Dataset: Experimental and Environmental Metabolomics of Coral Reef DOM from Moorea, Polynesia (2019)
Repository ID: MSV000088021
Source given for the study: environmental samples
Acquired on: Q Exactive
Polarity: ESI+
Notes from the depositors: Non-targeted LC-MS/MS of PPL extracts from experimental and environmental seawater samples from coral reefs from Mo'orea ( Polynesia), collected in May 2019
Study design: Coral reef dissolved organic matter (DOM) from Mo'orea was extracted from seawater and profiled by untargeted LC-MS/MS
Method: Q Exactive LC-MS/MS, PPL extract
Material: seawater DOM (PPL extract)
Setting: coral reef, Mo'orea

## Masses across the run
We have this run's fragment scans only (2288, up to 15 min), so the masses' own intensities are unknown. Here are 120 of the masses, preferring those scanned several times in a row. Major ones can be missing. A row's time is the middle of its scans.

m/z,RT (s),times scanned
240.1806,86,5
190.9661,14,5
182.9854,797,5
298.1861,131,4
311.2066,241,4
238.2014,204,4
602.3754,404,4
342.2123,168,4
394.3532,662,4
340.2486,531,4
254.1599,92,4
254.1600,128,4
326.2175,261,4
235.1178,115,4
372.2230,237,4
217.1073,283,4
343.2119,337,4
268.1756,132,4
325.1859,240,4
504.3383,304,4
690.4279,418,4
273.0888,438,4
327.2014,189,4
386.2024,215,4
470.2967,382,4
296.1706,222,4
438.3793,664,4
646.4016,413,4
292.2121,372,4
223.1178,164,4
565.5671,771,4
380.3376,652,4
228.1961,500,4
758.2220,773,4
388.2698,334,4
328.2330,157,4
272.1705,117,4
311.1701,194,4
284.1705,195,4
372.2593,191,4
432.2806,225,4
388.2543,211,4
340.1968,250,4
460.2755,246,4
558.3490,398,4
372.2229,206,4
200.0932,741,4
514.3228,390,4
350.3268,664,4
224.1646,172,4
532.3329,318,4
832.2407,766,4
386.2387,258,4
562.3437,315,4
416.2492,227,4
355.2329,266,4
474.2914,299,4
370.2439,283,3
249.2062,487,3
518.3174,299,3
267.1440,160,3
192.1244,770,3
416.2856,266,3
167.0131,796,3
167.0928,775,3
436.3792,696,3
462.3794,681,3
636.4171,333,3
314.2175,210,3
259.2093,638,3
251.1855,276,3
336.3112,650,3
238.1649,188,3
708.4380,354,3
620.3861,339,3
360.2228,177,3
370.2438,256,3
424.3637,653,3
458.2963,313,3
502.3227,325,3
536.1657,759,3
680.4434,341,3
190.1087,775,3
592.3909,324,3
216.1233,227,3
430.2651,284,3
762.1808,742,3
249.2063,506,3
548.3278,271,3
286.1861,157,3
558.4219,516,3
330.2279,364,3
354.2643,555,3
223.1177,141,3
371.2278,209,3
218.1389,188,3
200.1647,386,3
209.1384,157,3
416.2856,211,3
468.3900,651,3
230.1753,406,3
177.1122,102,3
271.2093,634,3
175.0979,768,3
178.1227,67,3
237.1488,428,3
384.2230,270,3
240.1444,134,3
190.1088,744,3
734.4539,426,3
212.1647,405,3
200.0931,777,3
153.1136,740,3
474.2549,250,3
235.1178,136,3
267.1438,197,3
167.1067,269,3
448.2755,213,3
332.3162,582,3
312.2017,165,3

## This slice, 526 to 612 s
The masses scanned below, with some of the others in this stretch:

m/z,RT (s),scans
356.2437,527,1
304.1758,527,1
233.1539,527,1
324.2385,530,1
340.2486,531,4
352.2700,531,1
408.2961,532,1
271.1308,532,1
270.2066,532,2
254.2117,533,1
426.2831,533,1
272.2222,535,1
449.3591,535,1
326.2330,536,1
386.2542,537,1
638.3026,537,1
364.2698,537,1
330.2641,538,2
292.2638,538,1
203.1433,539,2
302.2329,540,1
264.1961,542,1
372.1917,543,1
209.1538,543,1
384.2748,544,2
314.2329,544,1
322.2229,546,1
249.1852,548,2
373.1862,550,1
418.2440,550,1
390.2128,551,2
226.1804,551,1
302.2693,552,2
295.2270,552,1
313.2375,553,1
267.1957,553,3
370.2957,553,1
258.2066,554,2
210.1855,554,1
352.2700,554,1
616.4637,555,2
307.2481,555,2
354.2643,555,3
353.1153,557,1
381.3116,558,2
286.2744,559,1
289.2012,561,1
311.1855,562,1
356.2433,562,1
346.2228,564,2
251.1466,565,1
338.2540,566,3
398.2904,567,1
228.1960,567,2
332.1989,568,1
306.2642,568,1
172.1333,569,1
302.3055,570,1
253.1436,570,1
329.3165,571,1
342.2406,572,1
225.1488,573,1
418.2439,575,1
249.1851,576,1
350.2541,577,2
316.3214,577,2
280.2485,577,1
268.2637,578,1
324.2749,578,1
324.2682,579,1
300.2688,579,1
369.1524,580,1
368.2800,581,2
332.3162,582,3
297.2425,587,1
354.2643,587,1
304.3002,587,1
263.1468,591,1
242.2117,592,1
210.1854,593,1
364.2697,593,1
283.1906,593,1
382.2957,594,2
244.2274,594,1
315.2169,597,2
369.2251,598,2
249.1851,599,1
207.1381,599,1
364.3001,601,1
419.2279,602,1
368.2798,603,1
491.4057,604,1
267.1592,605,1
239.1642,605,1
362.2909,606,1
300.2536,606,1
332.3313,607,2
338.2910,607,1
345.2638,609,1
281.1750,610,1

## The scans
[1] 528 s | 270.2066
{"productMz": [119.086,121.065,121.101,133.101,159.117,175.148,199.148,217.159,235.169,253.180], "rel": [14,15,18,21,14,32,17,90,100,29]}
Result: Composition C15H28NO3+; not identified further.
Peak assignments: 253.180: C15H25O3+; 235.169: C15H23O2+; 217.159: C15H21O+; 199.148: C15H19+; 175.148: C13H19+; 159.117: C12H15+; 133.101: C10H13+; 121.101: C9H13+; 121.065: C8H9O+; 119.086: C9H11+

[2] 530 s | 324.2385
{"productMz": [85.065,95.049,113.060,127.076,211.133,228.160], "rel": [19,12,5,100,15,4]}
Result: Best ion formula, uncertain: C15H34NO6+. This ion alone may not settle the call.
Peak assignments: 228.160: C12H22NO3+; 211.133: C12H19O3+; 127.076: C7H11O2+; 113.060: C6H9O2+; 95.049: C6H7O+; 85.065: C5H9O+

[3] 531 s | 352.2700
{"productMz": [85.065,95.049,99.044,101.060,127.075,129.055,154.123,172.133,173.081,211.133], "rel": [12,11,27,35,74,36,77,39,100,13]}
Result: Ranked ion formulas (unconfirmed): C17H38NO6+ 0.73. Assuming C17H38NO6+: fragments: 173.081 C8H13O4+, 172.133 C9H18NO2+, 154.123 C9H16NO+, 129.055 C6H9O3+, 127.075 C7H11O2+, 101.060 C5H9O2+, 99.044 C5H7O2+, 95.049 C6H7O+, 85.065 C5H9O+.

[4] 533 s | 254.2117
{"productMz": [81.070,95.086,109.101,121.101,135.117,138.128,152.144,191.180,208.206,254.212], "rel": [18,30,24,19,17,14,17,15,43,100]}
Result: Composition C15H28NO2+; not identified further.
Peak assignments: 254.212: C15H28NO2+ precursor; 208.206: C14H26N+; 191.180: C14H23+; 152.144: C10H18N+; 138.128: C9H16N+; 135.117: C10H15+; 121.101: C9H13+; 109.101: C8H13+; 95.086: C7H11+; 81.070: C6H9+

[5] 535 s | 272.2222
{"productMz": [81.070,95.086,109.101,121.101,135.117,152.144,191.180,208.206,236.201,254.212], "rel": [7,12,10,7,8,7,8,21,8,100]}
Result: Likely formula C15H29NO3 ([M+H]+, ion C15H30NO3+).
Peak assignments: 254.212: C15H28NO2+; 236.201: C15H26NO+; 208.206: C14H26N+; 191.180: C14H23+; 152.144: C10H18N+; 135.117: C10H15+; 121.101: C9H13+; 109.101: C8H13+; 95.086: C7H11+; 81.070: C6H9+
Ranked candidates for C15H29NO3 [M+H]+: 15-amino-15-oxopentadecanoic acid, NC(=O)CCCCCCCCCCCCCC(=O)O (in silico) 0.16; not listed 0.84

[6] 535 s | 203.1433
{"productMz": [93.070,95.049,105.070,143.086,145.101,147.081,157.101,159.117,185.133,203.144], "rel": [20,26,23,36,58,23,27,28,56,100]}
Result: Composition C14H19O+; not identified further.
Peak assignments: 203.144: C14H19O+ precursor; 185.133: C14H17+; 159.117: C12H15+; 157.101: C12H13+; 147.081: C10H11O+; 145.101: C11H13+; 143.086: C11H11+; 105.070: C8H9+; 95.049: C6H7O+; 93.070: C7H9+

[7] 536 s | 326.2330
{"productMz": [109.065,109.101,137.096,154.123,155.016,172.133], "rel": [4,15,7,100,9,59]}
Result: Composition C18H32NO4+; not identified further.
Peak assignments: 172.133: C9H18NO2+; 154.123: C9H16NO+; 137.096: C9H13O+; 109.101: C8H13+; 109.065: C7H9O+

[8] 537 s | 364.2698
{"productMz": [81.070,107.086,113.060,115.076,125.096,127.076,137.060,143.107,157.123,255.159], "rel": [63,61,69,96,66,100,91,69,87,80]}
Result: Ranked ion formulas (unconfirmed): C18H38NO6+ 0.78. Assuming C18H38NO6+: peaks explained: 157.123 C9H17O2+, 143.107 C8H15O2+, 137.060 C8H9O2+, 127.076 C7H11O2+, 125.096 C8H13O+, 115.076 C6H11O2+, 113.060 C6H9O2+, 107.086 C8H11+, 81.070 C6H9+.

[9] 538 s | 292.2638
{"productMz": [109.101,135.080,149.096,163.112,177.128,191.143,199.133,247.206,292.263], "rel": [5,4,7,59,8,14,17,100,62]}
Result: Composition C19H34NO+; not identified further. Likely class: Benzene and substituted derivatives.
Peak assignments: 292.263: C19H34NO+ precursor; 247.206: C17H27O+; 191.143: C13H19O+; 177.128: C12H17O+; 163.112: C11H15O+; 149.096: C10H13O+; 135.080: C9H11O+; 109.101: C8H13+

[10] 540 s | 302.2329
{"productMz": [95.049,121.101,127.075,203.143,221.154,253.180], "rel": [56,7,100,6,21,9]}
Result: Composition C16H32NO4+; not identified further.
Peak assignments: 253.180: C15H25O3+; 221.154: C14H21O2+; 203.143: C14H19O+; 127.075: C7H11O2+; 121.101: C9H13+; 95.049: C6H7O+

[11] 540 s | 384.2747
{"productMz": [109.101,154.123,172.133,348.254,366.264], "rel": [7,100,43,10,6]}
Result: Likely formula C21H37NO5 ([M+H]+, ion C21H38NO5+). Likely class: Fatty Acyls.
Peak assignments: 366.264: C21H36NO4+; 348.254: C21H34NO3+; 172.133: C9H18NO2+; 154.123: C9H16NO+; 109.101: C8H13+
Ranked candidates for C21H37NO5 [M+H]+: O=C(O)CCCCCCCCCCC(=O)NCC1(CC(=O)O)CCCCC1 (in silico) 0.19; not listed 0.81

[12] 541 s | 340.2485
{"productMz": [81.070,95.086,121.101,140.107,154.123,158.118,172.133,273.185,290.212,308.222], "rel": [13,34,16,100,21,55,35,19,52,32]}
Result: Composition C19H34NO4+; not identified further. This scan alone may not settle the call.
Peak assignments: 308.222: C18H30NO3+; 290.212: C18H28NO2+; 273.185: C18H25O2+; 172.133: C9H18NO2+; 158.118: C8H16NO2+; 154.123: C9H16NO+; 121.101: C9H13+; 95.086: C7H11+; 81.070: C6H9+

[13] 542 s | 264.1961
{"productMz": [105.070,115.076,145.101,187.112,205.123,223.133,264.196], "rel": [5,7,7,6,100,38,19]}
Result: Composition C16H26NO2+; not identified further.
Peak assignments: 264.196: C16H26NO2+ precursor; 205.123: C13H17O2+; 187.112: C13H15O+; 145.101: C11H13+; 115.076: C6H11O2+; 105.070: C8H9+

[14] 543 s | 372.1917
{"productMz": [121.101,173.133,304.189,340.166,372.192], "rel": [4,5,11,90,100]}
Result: Ranked ion formulas (unconfirmed): C20H26N3O4+ 0.13. Losses from the precursor: CH4O to 340.166. Fragments with one fitting formula: 173.133 C13H17+.

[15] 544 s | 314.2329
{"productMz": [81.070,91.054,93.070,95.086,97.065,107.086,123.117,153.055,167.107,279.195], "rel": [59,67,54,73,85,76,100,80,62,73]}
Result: Composition C17H32NO4+; not identified further.
Peak assignments: 167.107: C10H15O2+; 153.055: C8H9O3+; 123.117: C9H15+; 107.086: C8H11+; 97.065: C6H9O+; 95.086: C7H11+; 93.070: C7H9+; 91.054: C7H7+; 81.070: C6H9+

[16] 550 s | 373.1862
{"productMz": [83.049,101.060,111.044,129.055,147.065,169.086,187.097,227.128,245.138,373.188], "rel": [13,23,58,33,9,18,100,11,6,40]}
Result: Composition C18H29O8+; not identified further.
Peak assignments: 373.188: C18H29O8+ precursor; 245.138: C12H21O5+; 227.128: C12H19O4+; 187.097: C9H15O4+; 169.086: C9H13O3+; 147.065: C6H11O4+; 129.055: C6H9O3+; 111.044: C6H7O2+; 101.060: C5H9O2+; 83.049: C5H7O+

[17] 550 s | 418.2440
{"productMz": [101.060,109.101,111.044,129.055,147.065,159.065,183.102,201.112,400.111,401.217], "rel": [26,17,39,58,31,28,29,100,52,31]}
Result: Composition C20H36NO8+; not identified further.
Peak assignments: 401.217: C20H33O8+; 201.112: C10H17O4+; 183.102: C10H15O3+; 159.065: C7H11O4+; 147.065: C6H11O4+; 129.055: C6H9O3+; 111.044: C6H7O2+; 109.101: C8H13+; 101.060: C5H9O2+

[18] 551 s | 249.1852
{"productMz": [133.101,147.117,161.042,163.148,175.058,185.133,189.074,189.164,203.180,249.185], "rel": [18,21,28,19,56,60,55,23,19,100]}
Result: Composition C16H25O2+; not identified further.
Peak assignments: 249.185: C16H25O2+ precursor; 203.180: C15H23+; 189.164: C14H21+; 185.133: C14H17+; 163.148: C12H19+; 147.117: C11H15+; 133.101: C10H13+

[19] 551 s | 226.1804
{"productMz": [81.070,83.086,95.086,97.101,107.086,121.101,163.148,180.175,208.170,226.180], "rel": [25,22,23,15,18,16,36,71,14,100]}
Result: Level 3: related to the [M+H-H2O]+ ion of Brassylic acid, O=C(O)CCCCCCCCCCCC(=O)O, with +HN -O (-0.9840 Da). That gives C13H24NO2+. Suggests O replaced by NH (such as acid to amide). Treat the relationship as a lead only.
Peak assignments: 226.180: C13H24NO2+ precursor; 208.170: C13H22NO+; 180.175: C12H22N+; 163.148: C12H19+; 121.101: C9H13+; 107.086: C8H11+; 97.101: C7H13+; 95.086: C7H11+; 83.086: C6H11+; 81.070: C6H9+

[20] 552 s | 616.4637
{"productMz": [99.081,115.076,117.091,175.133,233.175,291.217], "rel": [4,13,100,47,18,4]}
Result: PPG (10), CC(O)COC(C)COC(C)COC(C)COC(C)COC(C)COC(C)COC(C)COC(C)COC(C)CO or a close isomer (C30H62O11, [M+NH4]+). Likely class: Organooxygen compounds.
Peak assignments: 291.217: C15H31O5+; 233.175: C12H25O4+; 175.133: C9H19O3+; 117.091: C6H13O2+; 115.076: C6H11O2+; 99.081: C6H11O+
Ranked candidates for C30H62O11 [M+NH4]+: PPG (10), CC(O)COC(C)COC(C)COC(C)COC(C)COC(C)COC(C)COC(C)COC(C)COC(C)CO 0.48; CC(O)COC(C)COC(C)COC(C)COC(C)COCC(C)OCC(C)OCC(C)OCC(C)OCC(C)O 0.10; not listed 0.42

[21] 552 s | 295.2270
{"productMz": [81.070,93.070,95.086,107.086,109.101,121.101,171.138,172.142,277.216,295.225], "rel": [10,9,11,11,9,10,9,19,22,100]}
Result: Composition C18H31O3+; not identified further.
Peak assignments: 295.225: C18H31O3+ precursor; 277.216: C18H29O2+; 171.138: C10H19O2+; 121.101: C9H13+; 109.101: C8H13+; 107.086: C8H11+; 95.086: C7H11+; 93.070: C7H9+; 81.070: C6H9+

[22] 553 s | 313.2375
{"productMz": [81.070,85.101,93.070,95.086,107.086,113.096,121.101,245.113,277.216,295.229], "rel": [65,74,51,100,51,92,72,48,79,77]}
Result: Composition C18H33O4+; not identified further.
Peak assignments: 277.216: C18H29O2+; 121.101: C9H13+; 113.096: C7H13O+; 107.086: C8H11+; 95.086: C7H11+; 93.070: C7H9+; 85.101: C6H13+; 81.070: C6H9+
Ranked candidates for C18H32O4 [M+H]+: 10,12-dioxooctadecanoic acid, CCCCCCC(=O)CC(=O)CCCCCCCCC(=O)O 0.13; not listed 0.87

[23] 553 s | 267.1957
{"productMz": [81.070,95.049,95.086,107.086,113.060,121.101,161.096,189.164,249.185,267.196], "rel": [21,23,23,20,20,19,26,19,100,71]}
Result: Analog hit: 12,15-dihydroxy-7-methyl-8-oxabicyclo[11.3.0]hexadeca-2,10-dien-9-one | CC1CCCC=CC2CC(O)CC2C(O)C=CC(=O)O1 | [M+H-H2O]+ | delta +4.0313 | +H4. That gives C16H27O3+. Treat the relationship as a lead only.
Peak assignments: 267.196: C16H27O3+ precursor; 249.185: C16H25O2+; 189.164: C14H21+; 121.101: C9H13+; 107.086: C8H11+; 95.086: C7H11+; 95.049: C6H7O+; 81.070: C6H9+

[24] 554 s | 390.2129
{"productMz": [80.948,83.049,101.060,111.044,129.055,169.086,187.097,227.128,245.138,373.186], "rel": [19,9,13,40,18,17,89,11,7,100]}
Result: Composition C18H32NO8+; not identified further. Likely class: Carboxylic acids and derivatives.
Peak assignments: 373.186: C18H29O8+; 245.138: C12H21O5+; 227.128: C12H19O4+; 187.097: C9H15O4+; 169.086: C9H13O3+; 129.055: C6H9O3+; 111.044: C6H7O2+; 101.060: C5H9O2+; 83.049: C5H7O+

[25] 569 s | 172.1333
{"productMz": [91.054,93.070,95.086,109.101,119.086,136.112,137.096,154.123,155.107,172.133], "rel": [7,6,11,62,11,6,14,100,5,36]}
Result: Composition C9H18NO2+; not identified further. Possibly formed in the source.
Peak assignments: 172.133: C9H18NO2+ precursor; 155.107: C9H15O2+; 154.123: C9H16NO+; 137.096: C9H13O+; 136.112: C9H14N+; 119.086: C9H11+; 109.101: C8H13+; 95.086: C7H11+; 93.070: C7H9+; 91.054: C7H7+

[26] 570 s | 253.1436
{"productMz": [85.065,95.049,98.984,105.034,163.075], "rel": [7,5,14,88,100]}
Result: Likely formula C14H20O4 ([M+H]+, ion C14H21O4+). Likely class: Benzene and substituted derivatives.
Peak assignments: 163.075: C10H11O2+; 105.034: C7H5O+; 95.049: C6H7O+; 85.065: C5H9O+

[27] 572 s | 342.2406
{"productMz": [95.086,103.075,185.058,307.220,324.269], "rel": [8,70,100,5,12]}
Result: Fragments with one fitting formula: 103.075 C5H11O2+, 95.086 C7H11+.

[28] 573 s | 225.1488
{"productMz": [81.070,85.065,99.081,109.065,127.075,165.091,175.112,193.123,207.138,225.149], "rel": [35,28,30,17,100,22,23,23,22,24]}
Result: Composition C13H21O3+; not identified further.
Peak assignments: 225.149: C13H21O3+ precursor; 207.138: C13H19O2+; 193.123: C12H17O2+; 175.112: C12H15O+; 165.091: C10H13O2+; 127.075: C7H11O2+; 109.065: C7H9O+; 99.081: C6H11O+; 85.065: C5H9O+; 81.070: C6H9+

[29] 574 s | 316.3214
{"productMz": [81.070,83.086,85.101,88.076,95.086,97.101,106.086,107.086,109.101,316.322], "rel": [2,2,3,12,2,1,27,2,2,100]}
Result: Composition C19H42NO2+; not identified further.
Peak assignments: 316.322: C19H42NO2+ precursor; 109.101: C8H13+; 107.086: C8H11+; 97.101: C7H13+; 95.086: C7H11+; 85.101: C6H13+; 83.086: C6H11+; 81.070: C6H9+

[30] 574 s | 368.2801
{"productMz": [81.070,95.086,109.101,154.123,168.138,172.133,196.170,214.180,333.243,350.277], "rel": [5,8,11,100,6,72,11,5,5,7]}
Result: Composition C21H38NO4+; not identified further.
Peak assignments: 333.243: C21H33O3+; 214.180: C12H24NO2+; 196.170: C12H22NO+; 172.133: C9H18NO2+; 168.138: C10H18NO+; 154.123: C9H16NO+; 109.101: C8H13+; 95.086: C7H11+; 81.070: C6H9+

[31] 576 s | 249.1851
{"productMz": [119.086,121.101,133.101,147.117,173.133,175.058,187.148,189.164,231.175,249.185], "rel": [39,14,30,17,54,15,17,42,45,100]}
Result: Composition C16H25O2+; not identified further.
Peak assignments: 249.185: C16H25O2+ precursor; 231.175: C16H23O+; 189.164: C14H21+; 187.148: C14H19+; 173.133: C13H17+; 147.117: C11H15+; 133.101: C10H13+; 121.101: C9H13+; 119.086: C9H11+

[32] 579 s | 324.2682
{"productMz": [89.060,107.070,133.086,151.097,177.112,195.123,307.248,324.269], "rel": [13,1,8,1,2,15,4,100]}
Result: Fragments with one fitting formula: 107.070 C4H11O3+, 89.060 C4H9O2+.

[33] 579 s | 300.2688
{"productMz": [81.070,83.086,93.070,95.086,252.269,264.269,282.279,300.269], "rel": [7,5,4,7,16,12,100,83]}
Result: Fragments with one fitting formula: 95.086 C7H11+, 81.070 C6H9+.

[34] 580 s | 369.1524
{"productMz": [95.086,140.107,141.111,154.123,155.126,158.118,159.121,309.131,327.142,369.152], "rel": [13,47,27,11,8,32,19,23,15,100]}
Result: Likely formula C16H26O8 ([M+Na]+, ion C16H26NaO8+).

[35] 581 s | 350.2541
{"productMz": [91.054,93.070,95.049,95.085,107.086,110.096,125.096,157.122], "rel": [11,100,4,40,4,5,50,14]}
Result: Best ion formula, uncertain: C17H36NO6+. This ion alone may not settle the call.
Peak assignments: 157.122: C9H17O2+; 125.096: C8H13O+; 110.096: C7H12N+; 107.086: C8H11+; 95.085: C7H11+; 95.049: C6H7O+; 93.070: C7H9+; 91.054: C7H7+

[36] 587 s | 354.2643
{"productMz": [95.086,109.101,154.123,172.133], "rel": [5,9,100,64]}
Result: Composition C20H36NO4+; not identified further.
Peak assignments: 172.133: C9H18NO2+; 154.123: C9H16NO+; 109.101: C8H13+; 95.086: C7H11+

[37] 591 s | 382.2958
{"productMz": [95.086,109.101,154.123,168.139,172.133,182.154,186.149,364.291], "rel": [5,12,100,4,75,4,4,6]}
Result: Composition C22H40NO4+; not identified further.
Peak assignments: 186.149: C10H20NO2+; 182.154: C11H20NO+; 172.133: C9H18NO2+; 168.139: C10H18NO+; 154.123: C9H16NO+; 109.101: C8H13+; 95.086: C7H11+

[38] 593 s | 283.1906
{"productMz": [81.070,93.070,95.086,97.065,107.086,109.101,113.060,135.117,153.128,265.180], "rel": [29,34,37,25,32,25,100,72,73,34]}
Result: Composition C16H27O4+; not identified further.
Peak assignments: 265.180: C16H25O3+; 153.128: C10H17O+; 135.117: C10H15+; 113.060: C6H9O2+; 109.101: C8H13+; 107.086: C8H11+; 97.065: C6H9O+; 95.086: C7H11+; 93.070: C7H9+; 81.070: C6H9+

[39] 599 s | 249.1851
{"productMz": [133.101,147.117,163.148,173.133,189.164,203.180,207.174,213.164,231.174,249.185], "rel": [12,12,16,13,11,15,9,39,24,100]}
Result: Likely formula C16H24O2 ([M+H]+, ion C16H25O2+).
Peak assignments: 249.185: C16H25O2+ precursor; 231.174: C16H23O+; 213.164: C16H21+; 207.174: C14H23O+; 203.180: C15H23+; 189.164: C14H21+; 173.133: C13H17+; 163.148: C12H19+; 147.117: C11H15+; 133.101: C10H13+

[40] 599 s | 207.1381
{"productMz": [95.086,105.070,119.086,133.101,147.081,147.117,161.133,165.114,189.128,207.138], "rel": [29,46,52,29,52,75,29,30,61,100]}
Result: Composition C13H19O2+; not identified further.
Peak assignments: 207.138: C13H19O2+ precursor; 189.128: C13H17O+; 161.133: C12H17+; 147.117: C11H15+; 147.081: C10H11O+; 133.101: C10H13+; 119.086: C9H11+; 105.070: C8H9+; 95.086: C7H11+

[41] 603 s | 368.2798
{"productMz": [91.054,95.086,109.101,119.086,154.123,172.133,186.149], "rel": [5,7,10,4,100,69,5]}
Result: Composition C21H38NO4+; not identified further.
Peak assignments: 186.149: C10H20NO2+; 172.133: C9H18NO2+; 154.123: C9H16NO+; 119.086: C9H11+; 109.101: C8H13+; 95.086: C7H11+; 91.054: C7H7+

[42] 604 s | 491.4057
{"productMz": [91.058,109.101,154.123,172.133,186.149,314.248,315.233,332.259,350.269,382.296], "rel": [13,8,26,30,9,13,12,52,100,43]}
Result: Fragments with one fitting formula: 172.133 C9H18NO2+, 154.123 C9H16NO+, 109.101 C8H13+.

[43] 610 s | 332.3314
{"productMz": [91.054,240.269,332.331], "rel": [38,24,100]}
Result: Composition C23H42N+; not identified further. Likely class: Benzene and substituted derivatives.
Peak assignments: 332.331: C23H42N+ precursor; 240.269: C16H34N+; 91.054: C7H7+

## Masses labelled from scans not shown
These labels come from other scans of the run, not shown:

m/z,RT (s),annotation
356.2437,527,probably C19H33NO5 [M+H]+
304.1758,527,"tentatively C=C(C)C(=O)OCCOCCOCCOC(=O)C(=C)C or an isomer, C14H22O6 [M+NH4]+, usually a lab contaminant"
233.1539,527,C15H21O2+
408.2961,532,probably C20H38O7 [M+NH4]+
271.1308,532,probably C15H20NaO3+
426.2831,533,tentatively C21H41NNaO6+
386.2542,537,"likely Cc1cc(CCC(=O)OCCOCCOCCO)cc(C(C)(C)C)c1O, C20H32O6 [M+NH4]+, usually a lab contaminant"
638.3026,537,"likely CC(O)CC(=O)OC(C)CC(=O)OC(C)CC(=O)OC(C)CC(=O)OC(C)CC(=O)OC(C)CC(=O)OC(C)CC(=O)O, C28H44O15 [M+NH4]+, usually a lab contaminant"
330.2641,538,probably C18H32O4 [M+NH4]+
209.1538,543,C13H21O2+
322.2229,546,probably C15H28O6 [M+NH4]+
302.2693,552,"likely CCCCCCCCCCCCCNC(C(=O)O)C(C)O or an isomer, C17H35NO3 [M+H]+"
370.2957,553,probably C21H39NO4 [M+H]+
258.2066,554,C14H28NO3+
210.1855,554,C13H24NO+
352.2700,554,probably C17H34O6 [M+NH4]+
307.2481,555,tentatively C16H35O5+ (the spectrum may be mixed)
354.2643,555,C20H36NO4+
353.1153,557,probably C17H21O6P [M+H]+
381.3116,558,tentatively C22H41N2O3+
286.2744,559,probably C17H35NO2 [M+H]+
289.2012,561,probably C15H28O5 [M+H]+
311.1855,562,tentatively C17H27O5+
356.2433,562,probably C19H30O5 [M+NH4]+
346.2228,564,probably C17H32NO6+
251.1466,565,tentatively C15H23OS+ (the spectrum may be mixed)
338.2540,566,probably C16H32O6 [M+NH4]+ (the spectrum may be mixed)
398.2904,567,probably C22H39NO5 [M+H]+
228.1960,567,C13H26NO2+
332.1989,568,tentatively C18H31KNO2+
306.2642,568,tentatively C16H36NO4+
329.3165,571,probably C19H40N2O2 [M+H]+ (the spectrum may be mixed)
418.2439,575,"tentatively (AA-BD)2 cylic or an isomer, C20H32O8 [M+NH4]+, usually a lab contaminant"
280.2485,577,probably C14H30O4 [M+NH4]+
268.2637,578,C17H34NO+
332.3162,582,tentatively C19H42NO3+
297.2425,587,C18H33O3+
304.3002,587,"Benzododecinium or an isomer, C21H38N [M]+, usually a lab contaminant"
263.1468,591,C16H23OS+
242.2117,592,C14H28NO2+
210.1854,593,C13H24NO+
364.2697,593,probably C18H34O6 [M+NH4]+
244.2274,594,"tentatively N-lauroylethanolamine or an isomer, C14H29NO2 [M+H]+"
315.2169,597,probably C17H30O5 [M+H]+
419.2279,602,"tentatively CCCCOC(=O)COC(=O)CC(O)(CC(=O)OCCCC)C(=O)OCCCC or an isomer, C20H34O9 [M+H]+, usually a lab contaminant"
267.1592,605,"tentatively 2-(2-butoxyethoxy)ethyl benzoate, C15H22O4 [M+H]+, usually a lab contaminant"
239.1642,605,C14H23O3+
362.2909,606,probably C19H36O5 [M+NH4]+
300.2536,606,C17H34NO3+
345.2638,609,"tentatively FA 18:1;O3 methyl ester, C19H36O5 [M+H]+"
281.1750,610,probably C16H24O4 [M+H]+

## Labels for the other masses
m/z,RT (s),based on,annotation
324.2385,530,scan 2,tentatively C15H34NO6+
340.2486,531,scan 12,probably C19H34NO4+
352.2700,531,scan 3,unknown
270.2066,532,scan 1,C15H28NO3+
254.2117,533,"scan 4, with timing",probably [M+H-H2O]+ of the molecule that gives 272.2222 (C15H29NO3)
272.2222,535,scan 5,probably C15H29NO3 [M+H]+
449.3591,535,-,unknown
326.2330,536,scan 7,C18H32NO4+
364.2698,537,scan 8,unknown
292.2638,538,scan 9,C19H34NO+
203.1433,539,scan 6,C14H19O+
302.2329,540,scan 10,C16H32NO4+
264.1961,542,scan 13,C16H26NO2+
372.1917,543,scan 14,unknown
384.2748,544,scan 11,probably C21H37NO5 [M+H]+
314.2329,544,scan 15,C17H32NO4+
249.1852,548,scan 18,C16H25O2+
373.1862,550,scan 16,C18H29O8+
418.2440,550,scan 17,C20H36NO8+
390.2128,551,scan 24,C18H32NO8+
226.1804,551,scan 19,C13H24NO2+
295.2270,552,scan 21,C18H31O3+
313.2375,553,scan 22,C18H33O4+
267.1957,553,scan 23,C16H27O3+
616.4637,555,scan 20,"PPG (10) or an isomer, C30H62O11 [M+NH4]+, usually a lab contaminant"
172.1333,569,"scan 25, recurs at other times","C9H18NO2+ (perhaps background, or a peak's tail)"
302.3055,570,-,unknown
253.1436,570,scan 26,probably C14H20O4 [M+H]+
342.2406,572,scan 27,unknown
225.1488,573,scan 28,C13H21O3+
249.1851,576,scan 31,C16H25O2+
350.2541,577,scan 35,tentatively C17H36NO6+
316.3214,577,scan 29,C19H42NO2+
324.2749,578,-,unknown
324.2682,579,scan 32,unknown
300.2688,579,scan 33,unknown
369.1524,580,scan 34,probably C16H26O8 [M+Na]+
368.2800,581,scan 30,C21H38NO4+
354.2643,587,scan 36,C20H36NO4+
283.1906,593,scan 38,C16H27O4+
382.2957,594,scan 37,C22H40NO4+
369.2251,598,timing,probably [M+Na]+ of the molecule that gives 364.2697 (C18H34O6)
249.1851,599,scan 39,probably C16H24O2 [M+H]+
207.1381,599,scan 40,C13H19O2+
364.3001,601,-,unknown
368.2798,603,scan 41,C21H38NO4+
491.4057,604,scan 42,unknown
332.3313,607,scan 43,C23H42N+
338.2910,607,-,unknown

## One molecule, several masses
- At 535 s, 2 masses probably come from one molecule, C15H29NO3: 272.2222 [M+H]+ and 254.2117 [M+H-H2O]+.
- At 593 s, 2 masses probably come from one molecule, C18H34O6: 364.2697 [M+NH4]+ and 369.2251 [M+Na]+.